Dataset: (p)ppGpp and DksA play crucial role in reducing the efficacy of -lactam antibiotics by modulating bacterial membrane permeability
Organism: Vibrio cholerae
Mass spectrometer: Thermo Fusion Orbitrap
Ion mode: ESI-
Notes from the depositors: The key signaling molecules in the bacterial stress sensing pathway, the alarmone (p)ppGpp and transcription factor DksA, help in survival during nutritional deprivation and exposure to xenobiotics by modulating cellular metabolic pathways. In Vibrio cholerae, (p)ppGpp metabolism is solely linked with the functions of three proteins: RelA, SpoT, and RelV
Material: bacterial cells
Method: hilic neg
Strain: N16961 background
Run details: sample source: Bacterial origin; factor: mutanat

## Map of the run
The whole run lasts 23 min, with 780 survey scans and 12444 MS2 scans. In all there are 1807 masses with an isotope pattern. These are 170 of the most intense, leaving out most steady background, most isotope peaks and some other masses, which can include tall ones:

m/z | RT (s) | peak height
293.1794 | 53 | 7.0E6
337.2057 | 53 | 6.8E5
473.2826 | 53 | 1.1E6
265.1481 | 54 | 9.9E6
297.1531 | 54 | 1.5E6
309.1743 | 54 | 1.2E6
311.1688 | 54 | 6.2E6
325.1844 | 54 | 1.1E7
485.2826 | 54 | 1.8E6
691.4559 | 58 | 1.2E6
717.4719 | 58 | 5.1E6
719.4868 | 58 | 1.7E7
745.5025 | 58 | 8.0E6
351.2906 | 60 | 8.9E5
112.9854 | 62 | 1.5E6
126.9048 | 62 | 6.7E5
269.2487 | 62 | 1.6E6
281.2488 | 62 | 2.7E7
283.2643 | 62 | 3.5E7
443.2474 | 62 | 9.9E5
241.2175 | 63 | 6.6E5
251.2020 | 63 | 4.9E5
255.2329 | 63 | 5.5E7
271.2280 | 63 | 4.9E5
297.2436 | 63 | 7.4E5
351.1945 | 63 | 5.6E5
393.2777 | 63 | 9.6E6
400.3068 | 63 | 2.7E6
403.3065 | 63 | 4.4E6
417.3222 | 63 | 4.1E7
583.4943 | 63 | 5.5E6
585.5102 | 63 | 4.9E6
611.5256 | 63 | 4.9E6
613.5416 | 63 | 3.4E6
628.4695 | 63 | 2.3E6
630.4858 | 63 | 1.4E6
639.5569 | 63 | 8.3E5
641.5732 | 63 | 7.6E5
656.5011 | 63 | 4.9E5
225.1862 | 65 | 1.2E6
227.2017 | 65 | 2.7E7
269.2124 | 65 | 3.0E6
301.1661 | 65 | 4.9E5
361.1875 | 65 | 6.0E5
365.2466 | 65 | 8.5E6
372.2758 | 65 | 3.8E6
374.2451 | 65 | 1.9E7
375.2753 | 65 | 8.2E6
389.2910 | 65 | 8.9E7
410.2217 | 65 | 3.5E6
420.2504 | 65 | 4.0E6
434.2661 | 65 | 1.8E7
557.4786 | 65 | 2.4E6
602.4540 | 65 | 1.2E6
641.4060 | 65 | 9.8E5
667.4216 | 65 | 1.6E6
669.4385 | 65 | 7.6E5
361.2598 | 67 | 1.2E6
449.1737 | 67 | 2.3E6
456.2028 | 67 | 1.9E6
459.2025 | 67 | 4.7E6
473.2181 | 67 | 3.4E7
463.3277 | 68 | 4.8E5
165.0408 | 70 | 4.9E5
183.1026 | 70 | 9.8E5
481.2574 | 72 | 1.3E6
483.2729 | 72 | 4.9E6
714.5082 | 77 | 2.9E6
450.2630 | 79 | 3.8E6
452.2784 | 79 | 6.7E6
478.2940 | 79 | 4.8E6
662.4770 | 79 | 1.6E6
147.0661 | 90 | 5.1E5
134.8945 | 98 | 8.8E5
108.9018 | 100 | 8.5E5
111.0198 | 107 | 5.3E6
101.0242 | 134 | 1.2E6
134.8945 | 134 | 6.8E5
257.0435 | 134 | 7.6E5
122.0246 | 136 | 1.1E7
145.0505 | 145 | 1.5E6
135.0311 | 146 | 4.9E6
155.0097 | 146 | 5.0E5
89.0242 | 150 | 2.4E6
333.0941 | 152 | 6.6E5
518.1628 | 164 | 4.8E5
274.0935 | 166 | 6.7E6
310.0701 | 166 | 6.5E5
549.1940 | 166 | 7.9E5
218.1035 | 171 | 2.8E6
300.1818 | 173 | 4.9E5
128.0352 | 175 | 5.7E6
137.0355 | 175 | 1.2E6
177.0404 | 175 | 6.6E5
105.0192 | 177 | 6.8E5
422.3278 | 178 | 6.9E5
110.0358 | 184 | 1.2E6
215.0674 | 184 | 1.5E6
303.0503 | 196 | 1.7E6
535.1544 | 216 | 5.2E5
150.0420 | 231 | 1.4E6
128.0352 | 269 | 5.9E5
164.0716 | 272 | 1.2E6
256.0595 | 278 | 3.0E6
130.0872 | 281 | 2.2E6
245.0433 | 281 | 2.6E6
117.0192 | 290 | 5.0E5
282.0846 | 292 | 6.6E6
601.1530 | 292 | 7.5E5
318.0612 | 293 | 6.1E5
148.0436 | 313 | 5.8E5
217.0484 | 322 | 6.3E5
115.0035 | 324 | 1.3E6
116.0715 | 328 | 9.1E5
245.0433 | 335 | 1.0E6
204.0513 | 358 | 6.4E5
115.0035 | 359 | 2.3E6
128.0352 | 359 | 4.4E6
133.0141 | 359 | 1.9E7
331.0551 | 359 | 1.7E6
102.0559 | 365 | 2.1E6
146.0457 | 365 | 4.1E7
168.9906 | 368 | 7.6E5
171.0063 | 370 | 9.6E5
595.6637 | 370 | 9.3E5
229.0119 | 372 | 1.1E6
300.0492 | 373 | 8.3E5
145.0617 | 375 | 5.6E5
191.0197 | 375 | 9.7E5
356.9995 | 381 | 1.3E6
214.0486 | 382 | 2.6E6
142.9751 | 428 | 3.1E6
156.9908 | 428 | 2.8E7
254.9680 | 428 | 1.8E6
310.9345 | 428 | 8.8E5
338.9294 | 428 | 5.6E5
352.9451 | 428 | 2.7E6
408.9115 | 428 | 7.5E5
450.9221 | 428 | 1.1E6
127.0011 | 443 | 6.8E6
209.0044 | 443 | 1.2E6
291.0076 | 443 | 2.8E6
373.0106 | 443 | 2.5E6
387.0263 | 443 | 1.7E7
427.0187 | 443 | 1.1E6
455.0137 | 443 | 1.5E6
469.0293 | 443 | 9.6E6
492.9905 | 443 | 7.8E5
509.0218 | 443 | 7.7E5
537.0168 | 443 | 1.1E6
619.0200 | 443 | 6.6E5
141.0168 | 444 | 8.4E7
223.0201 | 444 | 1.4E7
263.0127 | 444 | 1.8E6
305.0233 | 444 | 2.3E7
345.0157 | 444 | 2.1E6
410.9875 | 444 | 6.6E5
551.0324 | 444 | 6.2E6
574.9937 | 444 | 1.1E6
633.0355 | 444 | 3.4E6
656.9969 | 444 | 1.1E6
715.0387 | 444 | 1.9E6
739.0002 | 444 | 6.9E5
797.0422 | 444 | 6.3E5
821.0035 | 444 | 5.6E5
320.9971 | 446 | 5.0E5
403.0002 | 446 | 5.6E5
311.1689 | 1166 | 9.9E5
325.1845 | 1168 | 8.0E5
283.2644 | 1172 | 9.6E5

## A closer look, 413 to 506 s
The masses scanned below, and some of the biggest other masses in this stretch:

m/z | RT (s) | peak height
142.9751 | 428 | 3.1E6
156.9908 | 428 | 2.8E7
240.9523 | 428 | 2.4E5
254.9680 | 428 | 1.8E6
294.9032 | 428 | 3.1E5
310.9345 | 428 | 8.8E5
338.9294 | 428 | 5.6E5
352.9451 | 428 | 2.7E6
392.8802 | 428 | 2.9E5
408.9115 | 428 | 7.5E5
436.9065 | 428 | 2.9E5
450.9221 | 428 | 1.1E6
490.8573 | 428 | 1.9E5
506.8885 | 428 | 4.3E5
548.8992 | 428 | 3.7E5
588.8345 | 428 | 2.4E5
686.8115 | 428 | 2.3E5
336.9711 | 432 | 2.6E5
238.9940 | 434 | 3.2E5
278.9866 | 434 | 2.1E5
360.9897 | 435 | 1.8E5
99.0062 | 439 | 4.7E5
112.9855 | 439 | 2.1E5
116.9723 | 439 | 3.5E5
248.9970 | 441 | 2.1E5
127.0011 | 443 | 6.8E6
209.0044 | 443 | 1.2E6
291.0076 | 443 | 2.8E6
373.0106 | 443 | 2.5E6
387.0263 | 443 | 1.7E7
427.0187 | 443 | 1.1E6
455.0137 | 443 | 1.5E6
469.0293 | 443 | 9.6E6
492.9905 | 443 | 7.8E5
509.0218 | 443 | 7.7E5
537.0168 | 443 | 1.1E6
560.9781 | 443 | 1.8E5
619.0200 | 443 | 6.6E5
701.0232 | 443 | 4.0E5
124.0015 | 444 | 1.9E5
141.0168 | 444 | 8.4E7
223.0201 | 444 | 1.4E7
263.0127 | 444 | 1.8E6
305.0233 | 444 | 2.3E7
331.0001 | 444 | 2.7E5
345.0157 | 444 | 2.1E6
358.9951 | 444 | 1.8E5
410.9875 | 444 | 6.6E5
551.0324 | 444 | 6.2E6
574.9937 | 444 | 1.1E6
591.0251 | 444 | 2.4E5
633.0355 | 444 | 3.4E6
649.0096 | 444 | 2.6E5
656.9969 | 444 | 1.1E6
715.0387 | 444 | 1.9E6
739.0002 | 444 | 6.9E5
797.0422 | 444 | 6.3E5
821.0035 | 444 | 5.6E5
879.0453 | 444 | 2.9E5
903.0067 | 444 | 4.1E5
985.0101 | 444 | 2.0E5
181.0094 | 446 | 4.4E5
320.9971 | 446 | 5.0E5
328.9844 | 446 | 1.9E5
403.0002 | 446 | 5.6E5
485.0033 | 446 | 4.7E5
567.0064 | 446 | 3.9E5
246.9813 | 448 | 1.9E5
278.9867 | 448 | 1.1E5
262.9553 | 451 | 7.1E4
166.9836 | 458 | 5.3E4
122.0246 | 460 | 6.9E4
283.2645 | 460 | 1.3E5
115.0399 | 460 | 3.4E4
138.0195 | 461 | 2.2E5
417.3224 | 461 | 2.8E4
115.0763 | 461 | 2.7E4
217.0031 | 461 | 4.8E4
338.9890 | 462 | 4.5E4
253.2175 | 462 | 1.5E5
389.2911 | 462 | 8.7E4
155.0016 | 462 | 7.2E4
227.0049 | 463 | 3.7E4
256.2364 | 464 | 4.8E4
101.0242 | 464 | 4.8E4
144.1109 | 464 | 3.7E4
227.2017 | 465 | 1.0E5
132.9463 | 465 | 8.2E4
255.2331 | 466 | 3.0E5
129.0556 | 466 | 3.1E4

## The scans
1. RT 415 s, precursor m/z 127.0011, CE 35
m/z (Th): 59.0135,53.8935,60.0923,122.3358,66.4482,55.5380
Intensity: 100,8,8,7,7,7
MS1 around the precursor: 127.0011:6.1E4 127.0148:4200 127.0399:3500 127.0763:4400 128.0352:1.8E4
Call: Tentative composition C3H4NaO4-. This ion alone may not settle the call. Confidence 0.85.
Peaks:
  m/z 59.0135 C2H3O2- loss of CHNaO2

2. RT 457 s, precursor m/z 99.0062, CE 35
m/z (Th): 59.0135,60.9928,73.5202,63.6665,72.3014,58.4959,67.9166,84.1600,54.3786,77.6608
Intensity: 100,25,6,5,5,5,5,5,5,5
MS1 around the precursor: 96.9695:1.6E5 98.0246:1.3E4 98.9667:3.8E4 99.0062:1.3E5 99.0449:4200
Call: Reads as salt cluster ion (C2H4O3Na-). This scan alone may not settle the call. Confidence 0.95.

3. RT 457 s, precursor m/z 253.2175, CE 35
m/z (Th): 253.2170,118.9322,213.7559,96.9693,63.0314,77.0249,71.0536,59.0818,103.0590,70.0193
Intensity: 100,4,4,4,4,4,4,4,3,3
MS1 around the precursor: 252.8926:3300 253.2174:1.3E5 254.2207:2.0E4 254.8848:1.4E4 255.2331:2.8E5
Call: Tentative composition C16H29O2-.

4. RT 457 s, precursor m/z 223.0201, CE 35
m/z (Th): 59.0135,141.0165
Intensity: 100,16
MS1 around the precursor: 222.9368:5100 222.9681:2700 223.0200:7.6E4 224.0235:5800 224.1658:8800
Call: Reads as salt cluster ion (C6H9O6Na2-). This scan alone may not settle the call. Confidence 0.95.

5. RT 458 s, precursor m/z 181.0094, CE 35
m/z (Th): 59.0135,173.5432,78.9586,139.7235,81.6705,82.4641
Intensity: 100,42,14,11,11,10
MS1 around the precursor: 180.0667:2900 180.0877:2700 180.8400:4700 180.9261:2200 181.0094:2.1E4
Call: Reads as salt cluster ion (C4H7O5Na2-). This scan alone may not settle the call. Confidence 0.95.

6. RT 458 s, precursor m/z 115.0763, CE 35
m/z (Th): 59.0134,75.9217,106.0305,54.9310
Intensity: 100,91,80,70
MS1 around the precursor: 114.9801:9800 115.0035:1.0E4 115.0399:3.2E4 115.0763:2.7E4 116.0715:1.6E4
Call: Ion formula C6H11O2-; adduct and structure open. Much of the strong signal is not assigned to this ion. The spectrum may be mixed.

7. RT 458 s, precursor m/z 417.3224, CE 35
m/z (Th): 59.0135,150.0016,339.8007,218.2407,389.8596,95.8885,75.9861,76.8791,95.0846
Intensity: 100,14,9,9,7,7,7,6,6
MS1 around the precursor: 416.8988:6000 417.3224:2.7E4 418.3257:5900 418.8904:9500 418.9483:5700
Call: Tentative composition C23H45O6-. Confidence 0.76.
Peaks:
  m/z 59.0135 C2H3O2-

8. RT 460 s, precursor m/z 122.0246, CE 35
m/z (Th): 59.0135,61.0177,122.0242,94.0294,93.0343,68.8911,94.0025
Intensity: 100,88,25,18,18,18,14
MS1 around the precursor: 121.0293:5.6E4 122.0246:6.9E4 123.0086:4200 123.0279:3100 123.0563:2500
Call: Likely formula C6H5NO2 ([M-H]-, ion C6H4NO2-).

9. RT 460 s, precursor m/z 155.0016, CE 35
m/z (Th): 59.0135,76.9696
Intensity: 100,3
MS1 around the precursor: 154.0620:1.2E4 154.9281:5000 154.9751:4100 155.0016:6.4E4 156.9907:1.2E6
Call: Tentative composition C3H7O5S-. This spectrum alone may not be enough to confirm it. Confidence 0.84.
Peaks:
  m/z 59.0135 C2H3O2- loss of CH4O3S
Candidates for C3H8O5S [M-H]-, with the chance of each:
  LLQ, O=S(=O)(O)CC(O)CO (45%)
  2,2-dihydroxypropane-1-sulfonic acid, CC(O)(O)CS(=O)(=O)O (3%)
  something else (52%)

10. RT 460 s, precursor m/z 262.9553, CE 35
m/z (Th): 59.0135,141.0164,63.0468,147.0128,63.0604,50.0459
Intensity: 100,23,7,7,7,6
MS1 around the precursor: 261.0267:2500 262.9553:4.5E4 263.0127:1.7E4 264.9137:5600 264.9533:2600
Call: Reads as salt cluster ion (C4H6O8ClNa2-). This scan alone may not settle the call. Confidence 0.95.

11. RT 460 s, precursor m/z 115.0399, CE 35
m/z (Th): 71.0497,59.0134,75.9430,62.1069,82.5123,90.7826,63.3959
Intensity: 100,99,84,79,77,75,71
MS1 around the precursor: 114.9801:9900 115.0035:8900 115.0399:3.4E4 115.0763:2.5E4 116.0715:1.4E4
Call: Likely formula C5H8O3 ([M-H]-, ion C5H7O3-). Much of the strong signal is not assigned to this ion. The spectrum may be mixed.

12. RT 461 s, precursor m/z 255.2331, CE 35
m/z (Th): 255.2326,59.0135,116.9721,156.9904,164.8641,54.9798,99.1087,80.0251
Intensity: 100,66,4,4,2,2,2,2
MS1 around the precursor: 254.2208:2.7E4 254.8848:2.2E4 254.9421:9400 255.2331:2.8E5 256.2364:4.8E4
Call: Likely formula C16H32O2 ([M-H]-, ion C16H31O2-). Confidence 0.79.
Peaks:
  m/z 59.0135 C2H3O2-
  m/z 255.2326 precursor
Candidates for C16H32O2 [M-H]-, with the chance of each:
  Palmitic acid, CCCCCCCCCCCCCCCC(=O)O (35%)
  Tetradecyl acetate, CCCCCCCCCCCCCCOC(C)=O (11%)
  something else (54%)

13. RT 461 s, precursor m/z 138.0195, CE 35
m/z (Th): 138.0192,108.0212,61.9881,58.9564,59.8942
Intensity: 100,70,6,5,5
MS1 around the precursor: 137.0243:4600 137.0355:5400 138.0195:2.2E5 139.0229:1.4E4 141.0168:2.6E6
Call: Likely formula C6H5NO3 ([M-H]-, ion C6H4NO3-).

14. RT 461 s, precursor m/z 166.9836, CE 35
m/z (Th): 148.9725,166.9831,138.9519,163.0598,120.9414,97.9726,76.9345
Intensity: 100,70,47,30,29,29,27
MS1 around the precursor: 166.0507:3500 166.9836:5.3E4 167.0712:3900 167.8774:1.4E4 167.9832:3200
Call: Likely inorganic or metal-containing ion. This scan alone may not settle the call. Confidence 0.78.

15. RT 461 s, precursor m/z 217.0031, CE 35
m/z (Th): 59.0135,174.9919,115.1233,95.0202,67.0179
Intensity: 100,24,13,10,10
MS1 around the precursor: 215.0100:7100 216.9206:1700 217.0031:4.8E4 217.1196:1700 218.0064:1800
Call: Precursor loses C2H2O to 174.9919.

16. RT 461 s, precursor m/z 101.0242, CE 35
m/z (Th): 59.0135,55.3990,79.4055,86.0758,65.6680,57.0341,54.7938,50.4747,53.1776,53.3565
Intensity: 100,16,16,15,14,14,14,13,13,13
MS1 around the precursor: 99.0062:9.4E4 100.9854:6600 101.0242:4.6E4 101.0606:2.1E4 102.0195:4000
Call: Tentative composition C4H5O3-. Much of the strong signal is not assigned to this ion.

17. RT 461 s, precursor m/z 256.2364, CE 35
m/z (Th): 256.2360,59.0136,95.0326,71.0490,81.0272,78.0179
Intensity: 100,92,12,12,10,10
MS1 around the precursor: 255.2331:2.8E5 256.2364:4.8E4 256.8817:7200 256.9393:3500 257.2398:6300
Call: Likely formula C16H32O2 ([M-H]-, ion C16H31O2-). What was isolated is the M+1 isotope of that ion. Confidence 0.74.

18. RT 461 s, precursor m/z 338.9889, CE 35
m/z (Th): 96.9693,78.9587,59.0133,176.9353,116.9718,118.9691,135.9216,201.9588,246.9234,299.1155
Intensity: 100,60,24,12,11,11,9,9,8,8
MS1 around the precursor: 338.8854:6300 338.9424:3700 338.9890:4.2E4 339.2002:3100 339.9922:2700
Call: Likely formula C6H14O12P2 ([M-H]-, ion C6H13O12P2-). Confidence 0.77.
Peaks:
  m/z 59.0133 C2H3O2-
  m/z 78.9587 O3P-
  m/z 96.9693 H2O4P-
Candidates for C6H14O12P2 [M-H]-, with the chance of each:
  1,6-di-O-phosphono-fructose, O=C(COP(=O)(O)O)C(O)C(O)C(O)COP(=O)(O)O (23%)
  Fosfructose, O=P(O)(O)OCC1OC(O)(COP(=O)(O)O)C(O)C1O (11%)
  Glucose-1,6-diphosphate, O=P(O)(O)OCC1OC(OP(=O)(O)O)C(O)C(O)C1O (9%)
  Fructose 2,6-bisphosphate, O=P(O)(O)OCC1OC(CO)(OP(=O)(O)O)C(O)C1O (5%)
  something else (52%)

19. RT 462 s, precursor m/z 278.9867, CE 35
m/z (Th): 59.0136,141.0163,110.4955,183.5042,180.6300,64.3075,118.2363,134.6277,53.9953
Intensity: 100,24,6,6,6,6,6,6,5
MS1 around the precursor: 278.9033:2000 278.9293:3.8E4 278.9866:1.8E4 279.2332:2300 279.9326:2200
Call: Reads as salt cluster ion (C4H10O9PNa2-). This scan alone may not settle the call. Confidence 0.95. The spectrum may be mixed.

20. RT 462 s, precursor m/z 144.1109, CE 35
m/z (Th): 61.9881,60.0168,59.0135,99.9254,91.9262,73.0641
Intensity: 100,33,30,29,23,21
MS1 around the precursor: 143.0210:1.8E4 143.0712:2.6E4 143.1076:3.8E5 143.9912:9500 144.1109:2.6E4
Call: Tentative composition C8H15O2-. What was isolated is the M+1 isotope of that ion.

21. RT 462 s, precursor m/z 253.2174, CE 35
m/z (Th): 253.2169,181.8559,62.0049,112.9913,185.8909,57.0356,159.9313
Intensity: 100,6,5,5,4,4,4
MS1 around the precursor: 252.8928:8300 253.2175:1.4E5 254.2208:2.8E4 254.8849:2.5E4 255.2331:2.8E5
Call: Tentative composition C16H29O2-.

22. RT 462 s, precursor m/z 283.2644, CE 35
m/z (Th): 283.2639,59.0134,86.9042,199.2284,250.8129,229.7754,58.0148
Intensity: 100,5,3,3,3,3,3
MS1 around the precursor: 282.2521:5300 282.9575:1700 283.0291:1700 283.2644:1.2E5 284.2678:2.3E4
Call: Ion formula C18H35O2-; adduct and structure open.

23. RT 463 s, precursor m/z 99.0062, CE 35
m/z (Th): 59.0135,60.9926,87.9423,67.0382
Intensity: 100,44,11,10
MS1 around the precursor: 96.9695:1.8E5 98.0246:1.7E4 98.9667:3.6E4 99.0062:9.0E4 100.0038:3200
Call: Reads as salt cluster ion (C2H4O3Na-). This scan alone may not settle the call. Confidence 0.95.

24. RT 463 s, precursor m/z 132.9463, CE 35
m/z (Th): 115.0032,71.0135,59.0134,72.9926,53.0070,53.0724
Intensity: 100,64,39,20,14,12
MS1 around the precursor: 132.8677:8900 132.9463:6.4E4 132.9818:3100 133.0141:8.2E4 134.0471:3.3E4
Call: Unknown. The spectrum may be mixed.

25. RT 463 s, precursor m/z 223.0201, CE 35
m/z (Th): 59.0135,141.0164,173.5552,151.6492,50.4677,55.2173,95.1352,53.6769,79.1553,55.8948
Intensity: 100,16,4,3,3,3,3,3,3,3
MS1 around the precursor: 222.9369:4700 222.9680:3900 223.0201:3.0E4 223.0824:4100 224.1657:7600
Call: Reads as salt cluster ion (C6H9O6Na2-). Confidence 0.97.

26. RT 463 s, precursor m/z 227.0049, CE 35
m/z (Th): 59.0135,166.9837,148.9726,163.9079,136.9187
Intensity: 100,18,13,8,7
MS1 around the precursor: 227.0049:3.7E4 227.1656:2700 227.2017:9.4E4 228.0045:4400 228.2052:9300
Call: Not annotated. The spectrum may be mixed.

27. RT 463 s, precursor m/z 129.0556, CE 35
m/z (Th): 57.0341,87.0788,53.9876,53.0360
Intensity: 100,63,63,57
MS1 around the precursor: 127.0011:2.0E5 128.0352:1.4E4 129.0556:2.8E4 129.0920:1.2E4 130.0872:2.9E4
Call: Ion formula C6H9O3-; adduct and structure open. Much of the strong signal is not assigned to this ion.

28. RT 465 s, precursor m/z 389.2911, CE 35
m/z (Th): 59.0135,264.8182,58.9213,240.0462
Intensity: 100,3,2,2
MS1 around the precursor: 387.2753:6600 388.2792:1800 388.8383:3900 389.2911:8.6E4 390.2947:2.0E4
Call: Ion formula C21H41O6-; adduct and structure open. Confidence 0.97.
Peaks:
  m/z 59.0135 C2H3O2-

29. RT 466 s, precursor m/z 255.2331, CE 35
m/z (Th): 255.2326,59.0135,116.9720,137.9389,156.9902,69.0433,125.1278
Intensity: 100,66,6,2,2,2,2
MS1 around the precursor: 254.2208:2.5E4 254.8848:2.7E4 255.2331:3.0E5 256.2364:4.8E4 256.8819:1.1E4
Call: Likely formula C16H32O2 ([M-H]-, ion C16H31O2-). Confidence 0.79.
Peaks:
  m/z 59.0135 C2H3O2-
  m/z 255.2326 precursor
Candidates for C16H32O2 [M-H]-, with the chance of each:
  Palmitic acid, CCCCCCCCCCCCCCCC(=O)O (35%)
  Tetradecyl acetate, CCCCCCCCCCCCCCOC(C)=O (11%)
  something else (54%)

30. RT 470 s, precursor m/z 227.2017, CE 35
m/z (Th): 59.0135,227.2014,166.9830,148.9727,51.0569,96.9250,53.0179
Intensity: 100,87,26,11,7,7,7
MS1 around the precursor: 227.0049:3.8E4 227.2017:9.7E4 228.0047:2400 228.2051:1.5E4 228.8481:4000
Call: Likely formula C14H28O2 ([M-H]-, ion C14H27O2-). Confidence 0.93. Likely class: Fatty Acyls.
Peaks:
  m/z 59.0135 C2H3O2-
  m/z 227.2014 precursor
Candidates for C14H28O2 [M-H]-, with the chance of each:
  Dodecyl acetate, CCCCCCCCCCCCOC(C)=O (11%)
  Myristic acid, CCCCCCCCCCCCCC(=O)O (10%)
  something else (79%)

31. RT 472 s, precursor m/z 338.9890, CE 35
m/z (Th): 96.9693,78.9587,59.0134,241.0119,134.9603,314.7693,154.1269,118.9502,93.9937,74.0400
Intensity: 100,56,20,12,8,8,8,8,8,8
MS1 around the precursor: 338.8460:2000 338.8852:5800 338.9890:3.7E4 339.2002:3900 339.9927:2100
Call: Likely formula C6H14O12P2 ([M-H]-, ion C6H13O12P2-). Confidence 0.94. Likely class: Organooxygen compounds.
Peaks:
  m/z 59.0134 C2H3O2-
  m/z 78.9587 O3P-
  m/z 96.9693 H2O4P-
  m/z 241.0119 C6H10O8P- loss of H3PO4
Candidates for C6H14O12P2 [M-H]-, with the chance of each:
  1,6-di-O-phosphono-fructose, O=C(COP(=O)(O)O)C(O)C(O)C(O)COP(=O)(O)O (18%)
  Fructose 2,6-bisphosphate, O=P(O)(O)OCC1OC(CO)(OP(=O)(O)O)C(O)C1O (10%)
  Fosfructose, O=P(O)(O)OCC1OC(O)(COP(=O)(O)O)C(O)C1O (9%)
  Glucose-1,6-diphosphate, O=P(O)(O)OCC1OC(OP(=O)(O)O)C(O)C(O)C1O (9%)
  O=C(C(CO)OP(=O)(O)O)C(O)C(O)COP(=O)(O)O (6%)
  something else (48%)

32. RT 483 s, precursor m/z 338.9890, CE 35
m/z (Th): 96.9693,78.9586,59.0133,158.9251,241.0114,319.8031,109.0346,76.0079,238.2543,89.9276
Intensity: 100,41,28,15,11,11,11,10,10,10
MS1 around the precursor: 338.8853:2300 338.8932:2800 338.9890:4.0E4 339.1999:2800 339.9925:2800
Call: Likely formula C6H14O12P2 ([M-H]-, ion C6H13O12P2-). Confidence 0.94. Likely class: Organooxygen compounds.
Peaks:
  m/z 59.0133 C2H3O2-
  m/z 78.9586 O3P-
  m/z 96.9693 H2O4P-
  m/z 241.0114 C6H10O8P- loss of H3PO4

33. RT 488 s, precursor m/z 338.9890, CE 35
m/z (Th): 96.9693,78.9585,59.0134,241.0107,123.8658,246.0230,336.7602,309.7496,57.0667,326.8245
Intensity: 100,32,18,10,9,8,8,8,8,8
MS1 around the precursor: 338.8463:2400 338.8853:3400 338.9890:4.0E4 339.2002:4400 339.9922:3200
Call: Likely formula C6H14O12P2 ([M-H]-, ion C6H13O12P2-). Confidence 0.94.
Peaks:
  m/z 59.0134 C2H3O2-
  m/z 78.9585 O3P-
  m/z 96.9693 H2O4P-
  m/z 241.0107 C6H10O8P- loss of H3PO4
Candidates for C6H14O12P2 [M-H]-, with the chance of each:
  1,6-di-O-phosphono-fructose, O=C(COP(=O)(O)O)C(O)C(O)C(O)COP(=O)(O)O (18%)
  Fructose 2,6-bisphosphate, O=P(O)(O)OCC1OC(CO)(OP(=O)(O)O)C(O)C1O (10%)
  Fosfructose, O=P(O)(O)OCC1OC(O)(COP(=O)(O)O)C(O)C1O (9%)
  Glucose-1,6-diphosphate, O=P(O)(O)OCC1OC(OP(=O)(O)O)C(O)C(O)C1O (9%)
  O=C(C(CO)OP(=O)(O)O)C(O)C(O)COP(=O)(O)O (6%)
  something else (48%)

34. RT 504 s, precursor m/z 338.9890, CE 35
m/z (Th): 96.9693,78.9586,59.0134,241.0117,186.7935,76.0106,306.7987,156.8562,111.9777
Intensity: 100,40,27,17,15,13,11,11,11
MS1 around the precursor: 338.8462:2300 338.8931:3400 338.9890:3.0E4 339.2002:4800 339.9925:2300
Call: Likely formula C6H14O12P2 ([M-H]-, ion C6H13O12P2-). Confidence 0.94. Likely class: Organooxygen compounds.
Peaks:
  m/z 59.0134 C2H3O2-
  m/z 78.9586 O3P-
  m/z 96.9693 H2O4P-
  m/z 241.0117 C6H10O8P- loss of H3PO4
Candidates for C6H14O12P2 [M-H]-, with the chance of each:
  1,6-di-O-phosphono-fructose, O=C(COP(=O)(O)O)C(O)C(O)C(O)COP(=O)(O)O (18%)
  Fructose 2,6-bisphosphate, O=P(O)(O)OCC1OC(CO)(OP(=O)(O)O)C(O)C1O (10%)
  Fosfructose, O=P(O)(O)OCC1OC(O)(COP(=O)(O)O)C(O)C1O (9%)
  Glucose-1,6-diphosphate, O=P(O)(O)OCC1OC(OP(=O)(O)O)C(O)C(O)C1O (9%)
  O=C(C(CO)OP(=O)(O)O)C(O)C(O)COP(=O)(O)O (6%)
  something else (48%)

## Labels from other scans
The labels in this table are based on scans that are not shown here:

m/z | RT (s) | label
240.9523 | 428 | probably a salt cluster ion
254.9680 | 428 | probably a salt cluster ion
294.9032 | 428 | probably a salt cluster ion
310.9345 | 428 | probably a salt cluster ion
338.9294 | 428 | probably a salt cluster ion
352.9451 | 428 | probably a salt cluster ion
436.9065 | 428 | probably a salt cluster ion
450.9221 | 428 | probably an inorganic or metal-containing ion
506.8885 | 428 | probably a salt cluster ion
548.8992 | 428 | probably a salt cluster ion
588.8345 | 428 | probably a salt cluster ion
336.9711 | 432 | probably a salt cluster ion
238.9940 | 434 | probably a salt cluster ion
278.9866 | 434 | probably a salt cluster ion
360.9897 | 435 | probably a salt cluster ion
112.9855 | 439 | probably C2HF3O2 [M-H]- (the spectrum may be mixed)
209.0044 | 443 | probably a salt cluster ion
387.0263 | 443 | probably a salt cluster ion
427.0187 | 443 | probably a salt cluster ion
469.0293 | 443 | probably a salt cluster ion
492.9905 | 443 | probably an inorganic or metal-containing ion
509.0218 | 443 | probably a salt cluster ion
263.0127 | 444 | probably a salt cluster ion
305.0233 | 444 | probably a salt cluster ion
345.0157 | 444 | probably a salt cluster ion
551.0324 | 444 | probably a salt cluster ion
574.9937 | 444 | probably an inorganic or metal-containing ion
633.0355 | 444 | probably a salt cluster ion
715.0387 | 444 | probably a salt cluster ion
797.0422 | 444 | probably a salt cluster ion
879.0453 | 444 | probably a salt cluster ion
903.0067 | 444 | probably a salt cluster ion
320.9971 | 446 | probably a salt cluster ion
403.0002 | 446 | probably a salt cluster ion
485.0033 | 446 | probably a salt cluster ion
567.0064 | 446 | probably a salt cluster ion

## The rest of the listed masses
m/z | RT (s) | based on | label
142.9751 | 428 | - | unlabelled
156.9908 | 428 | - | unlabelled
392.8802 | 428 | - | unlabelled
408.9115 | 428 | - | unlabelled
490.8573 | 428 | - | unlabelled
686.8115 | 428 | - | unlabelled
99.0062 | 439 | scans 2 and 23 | probably a salt cluster ion
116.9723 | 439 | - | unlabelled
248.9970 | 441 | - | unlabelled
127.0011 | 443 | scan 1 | tentatively C3H4NaO4-
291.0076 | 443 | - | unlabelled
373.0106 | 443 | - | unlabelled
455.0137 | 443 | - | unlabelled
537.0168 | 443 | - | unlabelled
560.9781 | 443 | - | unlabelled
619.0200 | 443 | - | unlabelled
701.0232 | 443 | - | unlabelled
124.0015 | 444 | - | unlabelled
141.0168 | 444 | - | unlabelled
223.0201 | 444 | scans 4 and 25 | probably a salt cluster ion
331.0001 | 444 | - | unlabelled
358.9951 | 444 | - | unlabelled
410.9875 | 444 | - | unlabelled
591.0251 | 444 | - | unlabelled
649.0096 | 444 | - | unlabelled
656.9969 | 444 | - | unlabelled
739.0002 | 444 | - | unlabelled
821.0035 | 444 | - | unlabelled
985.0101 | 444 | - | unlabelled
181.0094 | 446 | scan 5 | probably a salt cluster ion
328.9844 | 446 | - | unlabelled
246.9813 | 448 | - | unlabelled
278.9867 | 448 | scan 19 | probably a salt cluster ion
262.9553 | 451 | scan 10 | probably a salt cluster ion
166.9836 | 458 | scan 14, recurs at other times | probably an inorganic or metal-containing ion (perhaps background, or a peak's tail)
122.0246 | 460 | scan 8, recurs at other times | probably C6H5NO2 [M-H]- (perhaps background, or a peak's tail)
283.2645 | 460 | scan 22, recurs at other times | probably C18H35O2- (perhaps background, or a peak's tail)
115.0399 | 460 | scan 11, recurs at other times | probably C5H8O3 [M-H]- (the spectrum may be mixed) (perhaps background, or a peak's tail)
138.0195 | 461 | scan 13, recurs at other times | probably C6H5NO3 [M-H]- (perhaps background, or a peak's tail)
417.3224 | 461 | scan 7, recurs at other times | tentatively C23H45O6- (perhaps background, or a peak's tail)
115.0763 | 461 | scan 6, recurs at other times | probably C6H11O2- (the spectrum may be mixed) (perhaps background, or a peak's tail)
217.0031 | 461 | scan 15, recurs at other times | unlabelled (perhaps background, or a peak's tail)
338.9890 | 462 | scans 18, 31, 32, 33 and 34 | probably C6H14O12P2 [M-H]-
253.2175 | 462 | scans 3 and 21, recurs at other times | tentatively C16H29O2- (perhaps background, or a peak's tail)
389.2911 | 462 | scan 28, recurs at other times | C21H41O6- (perhaps background, or a peak's tail)
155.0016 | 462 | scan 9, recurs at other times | tentatively C3H7O5S- (perhaps background, or a peak's tail)
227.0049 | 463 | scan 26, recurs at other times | unlabelled (perhaps background, or a peak's tail)
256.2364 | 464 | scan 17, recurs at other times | perhaps an isotope peak of C16H31O2- (perhaps background, or a peak's tail)
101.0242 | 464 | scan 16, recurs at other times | tentatively C4H5O3- (the spectrum may be mixed) (perhaps background, or a peak's tail)
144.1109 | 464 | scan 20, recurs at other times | perhaps an isotope peak of C8H15O2- (perhaps background, or a peak's tail)
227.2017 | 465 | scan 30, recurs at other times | probably C14H28O2 [M-H]- (perhaps background, or a peak's tail)
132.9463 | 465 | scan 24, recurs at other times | unlabelled (perhaps background, or a peak's tail)
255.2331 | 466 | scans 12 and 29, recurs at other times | probably C16H32O2 [M-H]- (perhaps background, or a peak's tail)
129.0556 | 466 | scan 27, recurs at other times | probably C6H9O3- (the spectrum may be mixed) (perhaps background, or a peak's tail)